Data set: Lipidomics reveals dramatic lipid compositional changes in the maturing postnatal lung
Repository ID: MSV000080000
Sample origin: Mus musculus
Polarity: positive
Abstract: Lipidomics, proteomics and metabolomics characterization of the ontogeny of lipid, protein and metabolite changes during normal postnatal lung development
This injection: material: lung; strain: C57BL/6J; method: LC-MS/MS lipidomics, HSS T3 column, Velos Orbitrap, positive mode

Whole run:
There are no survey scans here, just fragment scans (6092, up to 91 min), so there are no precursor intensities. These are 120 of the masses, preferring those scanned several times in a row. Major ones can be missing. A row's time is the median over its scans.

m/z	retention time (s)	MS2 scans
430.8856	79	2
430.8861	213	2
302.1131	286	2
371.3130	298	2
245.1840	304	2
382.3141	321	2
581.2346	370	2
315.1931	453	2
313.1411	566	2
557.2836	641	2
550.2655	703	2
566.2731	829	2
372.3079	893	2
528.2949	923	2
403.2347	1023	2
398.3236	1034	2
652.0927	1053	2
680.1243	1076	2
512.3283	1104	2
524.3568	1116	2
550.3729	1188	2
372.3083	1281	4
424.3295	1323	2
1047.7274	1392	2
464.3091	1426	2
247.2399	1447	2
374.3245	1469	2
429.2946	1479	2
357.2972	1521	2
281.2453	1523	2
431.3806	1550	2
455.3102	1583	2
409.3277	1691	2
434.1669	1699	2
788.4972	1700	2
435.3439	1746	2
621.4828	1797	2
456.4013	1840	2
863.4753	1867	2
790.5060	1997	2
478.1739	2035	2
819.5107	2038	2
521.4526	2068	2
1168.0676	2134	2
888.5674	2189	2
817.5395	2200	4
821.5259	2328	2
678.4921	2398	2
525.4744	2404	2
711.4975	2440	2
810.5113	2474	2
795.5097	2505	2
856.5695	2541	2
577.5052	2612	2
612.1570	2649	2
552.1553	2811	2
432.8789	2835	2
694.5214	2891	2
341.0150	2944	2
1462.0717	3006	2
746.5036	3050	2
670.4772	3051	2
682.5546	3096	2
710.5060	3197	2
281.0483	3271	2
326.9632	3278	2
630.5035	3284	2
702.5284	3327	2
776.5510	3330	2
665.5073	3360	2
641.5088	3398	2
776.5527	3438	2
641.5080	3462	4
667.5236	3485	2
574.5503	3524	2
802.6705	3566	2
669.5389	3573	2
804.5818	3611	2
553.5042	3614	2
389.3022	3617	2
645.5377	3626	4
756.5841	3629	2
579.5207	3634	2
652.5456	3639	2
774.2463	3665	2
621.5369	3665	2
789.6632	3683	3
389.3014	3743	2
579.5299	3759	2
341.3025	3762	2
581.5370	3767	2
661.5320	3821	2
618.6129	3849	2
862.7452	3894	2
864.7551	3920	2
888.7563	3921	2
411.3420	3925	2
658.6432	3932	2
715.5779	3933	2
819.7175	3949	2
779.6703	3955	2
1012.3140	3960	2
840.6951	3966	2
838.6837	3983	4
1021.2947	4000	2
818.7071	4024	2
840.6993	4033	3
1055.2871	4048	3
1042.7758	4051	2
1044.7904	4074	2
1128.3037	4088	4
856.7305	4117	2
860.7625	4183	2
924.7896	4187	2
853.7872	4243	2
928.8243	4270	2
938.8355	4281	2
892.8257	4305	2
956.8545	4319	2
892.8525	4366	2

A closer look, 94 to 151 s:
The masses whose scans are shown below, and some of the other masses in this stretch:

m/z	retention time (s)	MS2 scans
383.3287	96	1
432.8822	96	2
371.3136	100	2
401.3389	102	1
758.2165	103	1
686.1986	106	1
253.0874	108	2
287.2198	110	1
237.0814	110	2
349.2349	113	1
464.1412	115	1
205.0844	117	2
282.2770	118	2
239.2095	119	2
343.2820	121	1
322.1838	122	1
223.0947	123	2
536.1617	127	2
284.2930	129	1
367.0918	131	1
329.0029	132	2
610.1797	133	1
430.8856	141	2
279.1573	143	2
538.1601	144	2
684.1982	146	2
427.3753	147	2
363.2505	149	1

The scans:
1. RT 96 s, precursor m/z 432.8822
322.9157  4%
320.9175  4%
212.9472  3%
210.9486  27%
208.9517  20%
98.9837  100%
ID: Likely inorganic or metal-containing ion. Estimated probability 0.80.

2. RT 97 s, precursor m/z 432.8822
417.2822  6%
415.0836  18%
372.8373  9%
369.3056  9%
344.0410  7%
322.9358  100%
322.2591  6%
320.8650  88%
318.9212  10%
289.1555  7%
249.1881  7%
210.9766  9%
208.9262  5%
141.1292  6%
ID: Likely inorganic or metal-containing ion. A better scan would help confirm this. Estimated probability 0.78.

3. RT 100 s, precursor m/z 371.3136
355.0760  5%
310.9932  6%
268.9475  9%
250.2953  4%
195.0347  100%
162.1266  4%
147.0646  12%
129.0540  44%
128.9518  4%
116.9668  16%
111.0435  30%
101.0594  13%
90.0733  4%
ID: Ion formula C22H43O4+; adduct and structure open. Some main peaks are unassigned, so the spectrum may be mixed.

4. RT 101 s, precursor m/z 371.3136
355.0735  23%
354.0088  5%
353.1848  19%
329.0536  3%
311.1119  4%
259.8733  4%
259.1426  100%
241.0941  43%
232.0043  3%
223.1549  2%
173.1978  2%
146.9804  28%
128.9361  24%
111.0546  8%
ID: Ion formula C22H43O4+; adduct and structure open. A better scan would help confirm this. Some main peaks are unassigned, so the spectrum may be mixed.

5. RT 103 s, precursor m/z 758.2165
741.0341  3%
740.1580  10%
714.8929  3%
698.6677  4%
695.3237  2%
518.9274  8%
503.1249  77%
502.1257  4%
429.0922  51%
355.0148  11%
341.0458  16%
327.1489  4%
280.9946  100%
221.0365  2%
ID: Likely siloxane background ion. A better scan would help confirm this. Estimated probability 0.93.

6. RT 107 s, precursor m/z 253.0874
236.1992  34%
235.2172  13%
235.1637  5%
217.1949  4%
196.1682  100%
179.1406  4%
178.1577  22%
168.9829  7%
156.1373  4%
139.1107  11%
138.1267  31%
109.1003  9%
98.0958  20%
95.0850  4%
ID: Small ions: 109.1003 C8H13+.

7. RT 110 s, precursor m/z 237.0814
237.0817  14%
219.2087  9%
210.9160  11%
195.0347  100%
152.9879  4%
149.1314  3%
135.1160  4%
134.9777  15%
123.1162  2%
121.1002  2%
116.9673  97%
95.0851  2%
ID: Likely inorganic or metal-containing ion. Estimated probability 0.93.

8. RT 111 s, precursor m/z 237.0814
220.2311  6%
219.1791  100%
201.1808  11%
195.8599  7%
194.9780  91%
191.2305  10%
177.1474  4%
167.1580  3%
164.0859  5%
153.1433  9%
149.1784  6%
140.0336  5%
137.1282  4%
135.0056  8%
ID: Likely inorganic or metal-containing ion. A better scan would help confirm this. Estimated probability 0.91.

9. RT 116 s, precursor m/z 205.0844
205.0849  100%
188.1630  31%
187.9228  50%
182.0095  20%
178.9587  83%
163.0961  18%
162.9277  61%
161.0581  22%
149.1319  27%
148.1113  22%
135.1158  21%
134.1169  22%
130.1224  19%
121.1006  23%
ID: Small ions: 130.1224 C7H16NO+, 121.1006 C9H13+.

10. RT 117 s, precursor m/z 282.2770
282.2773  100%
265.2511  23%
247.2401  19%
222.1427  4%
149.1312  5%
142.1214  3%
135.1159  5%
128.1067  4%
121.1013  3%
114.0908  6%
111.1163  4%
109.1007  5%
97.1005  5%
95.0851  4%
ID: Losses from the precursor: NH3 to 265.2511, H2O + NH3 to 247.2401. A weak lead: FA 18:1 amide, C18H35NO, [M+H]+. Estimated probability 0.60.

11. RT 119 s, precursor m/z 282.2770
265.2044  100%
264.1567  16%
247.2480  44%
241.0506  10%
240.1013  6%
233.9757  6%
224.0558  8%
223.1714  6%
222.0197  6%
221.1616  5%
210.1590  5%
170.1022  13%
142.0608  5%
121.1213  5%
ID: Tentative composition C18H36NO+. Some main peaks are unassigned, so the spectrum may be mixed.

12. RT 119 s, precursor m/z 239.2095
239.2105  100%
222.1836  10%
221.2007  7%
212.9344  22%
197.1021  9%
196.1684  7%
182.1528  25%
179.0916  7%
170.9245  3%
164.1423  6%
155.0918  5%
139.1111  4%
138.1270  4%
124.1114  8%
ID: Ion formula C14H27N2O+; adduct and structure open. Estimated probability 0.95.

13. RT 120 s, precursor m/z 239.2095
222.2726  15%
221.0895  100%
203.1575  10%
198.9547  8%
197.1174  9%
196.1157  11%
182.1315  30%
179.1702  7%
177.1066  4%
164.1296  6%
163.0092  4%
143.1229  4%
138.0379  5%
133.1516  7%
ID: Ion formula C14H27N2O+; adduct and structure open. A better scan would help confirm this. Some main peaks are unassigned, so the spectrum may be mixed.

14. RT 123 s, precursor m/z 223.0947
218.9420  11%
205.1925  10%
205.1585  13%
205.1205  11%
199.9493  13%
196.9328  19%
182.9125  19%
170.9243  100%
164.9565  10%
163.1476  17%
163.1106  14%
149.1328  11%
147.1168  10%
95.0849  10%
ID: Tentative composition C12H15O4+. The call may need more than this one scan.

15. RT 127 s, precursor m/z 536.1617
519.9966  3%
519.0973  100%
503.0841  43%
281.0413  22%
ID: Likely siloxane background ion. A better scan would help confirm this. Estimated probability 0.93.

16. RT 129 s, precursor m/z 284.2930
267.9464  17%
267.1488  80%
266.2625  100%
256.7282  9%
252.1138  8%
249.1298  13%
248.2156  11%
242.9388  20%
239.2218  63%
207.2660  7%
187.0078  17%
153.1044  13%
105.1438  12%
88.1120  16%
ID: Tentative composition C18H38NO+. Some main peaks are unassigned, so the spectrum may be mixed.

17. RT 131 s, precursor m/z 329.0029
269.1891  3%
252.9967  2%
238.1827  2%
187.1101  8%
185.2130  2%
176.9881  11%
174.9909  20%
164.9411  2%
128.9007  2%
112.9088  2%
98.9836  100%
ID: Tentative formulas, best first: C12H10O9P+, score 0.63.

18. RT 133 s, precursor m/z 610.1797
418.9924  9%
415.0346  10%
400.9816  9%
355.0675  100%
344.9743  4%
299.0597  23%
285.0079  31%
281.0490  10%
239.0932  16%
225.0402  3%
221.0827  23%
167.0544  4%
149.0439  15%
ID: Likely siloxane background ion. Estimated probability 0.95.

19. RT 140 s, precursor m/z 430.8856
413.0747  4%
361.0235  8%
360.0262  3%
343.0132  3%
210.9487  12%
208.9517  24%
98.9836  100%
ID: Likely inorganic or metal-containing ion. Estimated probability 0.80.

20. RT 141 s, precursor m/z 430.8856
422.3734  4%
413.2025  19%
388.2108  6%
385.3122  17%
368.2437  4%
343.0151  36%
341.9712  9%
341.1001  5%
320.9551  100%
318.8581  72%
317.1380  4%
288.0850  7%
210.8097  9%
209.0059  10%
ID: Likely inorganic or metal-containing ion. A better scan would help confirm this. Estimated probability 0.78.

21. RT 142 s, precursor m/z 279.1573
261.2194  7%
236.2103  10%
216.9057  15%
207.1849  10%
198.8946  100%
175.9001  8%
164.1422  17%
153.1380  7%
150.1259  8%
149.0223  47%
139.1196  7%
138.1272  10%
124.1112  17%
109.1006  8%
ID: Small ions: 153.1380 C9H17N2+, 138.1272 C9H16N+, 124.1112 C8H14N+, 109.1006 C8H13+.

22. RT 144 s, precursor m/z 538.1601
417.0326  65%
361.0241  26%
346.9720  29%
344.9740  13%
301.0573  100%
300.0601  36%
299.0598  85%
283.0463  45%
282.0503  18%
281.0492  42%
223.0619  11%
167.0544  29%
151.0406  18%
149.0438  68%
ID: Small ions: 149.0438 C5H9O5+.

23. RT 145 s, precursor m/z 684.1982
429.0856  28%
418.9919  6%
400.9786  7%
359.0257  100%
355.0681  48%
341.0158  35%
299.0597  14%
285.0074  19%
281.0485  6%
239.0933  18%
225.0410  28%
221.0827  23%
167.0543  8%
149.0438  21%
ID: Likely siloxane background ion. Estimated probability 0.95.

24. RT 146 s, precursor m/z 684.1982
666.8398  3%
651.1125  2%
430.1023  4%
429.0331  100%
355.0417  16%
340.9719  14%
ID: Likely siloxane background ion. A better scan would help confirm this. Estimated probability 0.93.

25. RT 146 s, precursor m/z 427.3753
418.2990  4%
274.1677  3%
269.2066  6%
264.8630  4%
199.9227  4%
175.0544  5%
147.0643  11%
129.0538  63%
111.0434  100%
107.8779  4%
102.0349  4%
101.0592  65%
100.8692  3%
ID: C26H51O4+; most likely C26H50O4 as [M+H]+. No structure assigned. Estimated probability 0.99. Likely class: Fatty Acyls.
Chance of each structure for C26H50O4 [M+H]+: 0.21 bis(8-methylnonyl) hexanedioate, CC(C)CCCCCCCOC(=O)CCCCC(=O)OCCCCCCCC(C)C; 0.08 didecyl hexanedioate, CCCCCCCCCCOC(=O)CCCCC(=O)OCCCCCCCCCC; 0.03 bis(5-methyl-2-propan-2-ylhexyl) hexanedioate, CC(C)CCC(COC(=O)CCCCC(=O)OCC(CCC(C)C)C(C)C)C(C)C; 0.68 something else

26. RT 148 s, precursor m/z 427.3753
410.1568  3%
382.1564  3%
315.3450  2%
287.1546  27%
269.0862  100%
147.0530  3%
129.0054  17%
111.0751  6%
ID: Ion formula C26H51O4+; adduct and structure open. A better scan would help confirm this. Some main peaks are unassigned, so the spectrum may be mixed.

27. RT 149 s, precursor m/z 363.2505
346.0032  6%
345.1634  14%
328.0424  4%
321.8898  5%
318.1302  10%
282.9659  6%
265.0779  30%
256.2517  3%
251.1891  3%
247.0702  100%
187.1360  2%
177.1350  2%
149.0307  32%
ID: Tentative composition C22H35O4+. A better scan would help confirm this. Some main peaks are unassigned, so the spectrum may be mixed.

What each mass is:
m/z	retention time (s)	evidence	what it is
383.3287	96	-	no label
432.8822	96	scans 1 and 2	probably an inorganic or metal-containing ion
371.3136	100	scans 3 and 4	probably C22H43O4+ (the spectrum may be mixed)
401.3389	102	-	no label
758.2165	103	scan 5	probably a siloxane background ion
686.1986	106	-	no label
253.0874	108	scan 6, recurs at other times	no label (perhaps background, or a peak's tail)
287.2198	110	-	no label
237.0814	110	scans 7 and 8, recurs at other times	probably an inorganic or metal-containing ion (perhaps background, or a peak's tail)
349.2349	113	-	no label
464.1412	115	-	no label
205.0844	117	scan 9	no label
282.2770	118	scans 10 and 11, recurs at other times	tentatively FA 18:1 amide, C18H35NO [M+H]+, usually a lab contaminant (perhaps background, or a peak's tail)
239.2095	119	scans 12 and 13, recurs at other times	C14H27N2O+ (perhaps background, or a peak's tail)
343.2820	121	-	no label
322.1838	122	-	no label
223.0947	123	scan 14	tentatively C12H15O4+
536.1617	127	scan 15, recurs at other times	probably a siloxane background ion (perhaps background, or a peak's tail)
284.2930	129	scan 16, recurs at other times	tentatively C18H38NO+ (the spectrum may be mixed) (perhaps background, or a peak's tail)
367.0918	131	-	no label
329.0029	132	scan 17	no label
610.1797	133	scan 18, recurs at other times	probably a siloxane background ion (perhaps background, or a peak's tail)
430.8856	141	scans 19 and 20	probably an inorganic or metal-containing ion
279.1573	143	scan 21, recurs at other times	no label (perhaps background, or a peak's tail)
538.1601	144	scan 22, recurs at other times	no label (perhaps background, or a peak's tail)
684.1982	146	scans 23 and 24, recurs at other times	probably a siloxane background ion (perhaps background, or a peak's tail)
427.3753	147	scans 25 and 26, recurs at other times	probably C26H50O4 [M+H]+ (perhaps background, or a peak's tail)
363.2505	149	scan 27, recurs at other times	tentatively C22H35O4+ (the spectrum may be mixed) (perhaps background, or a peak's tail)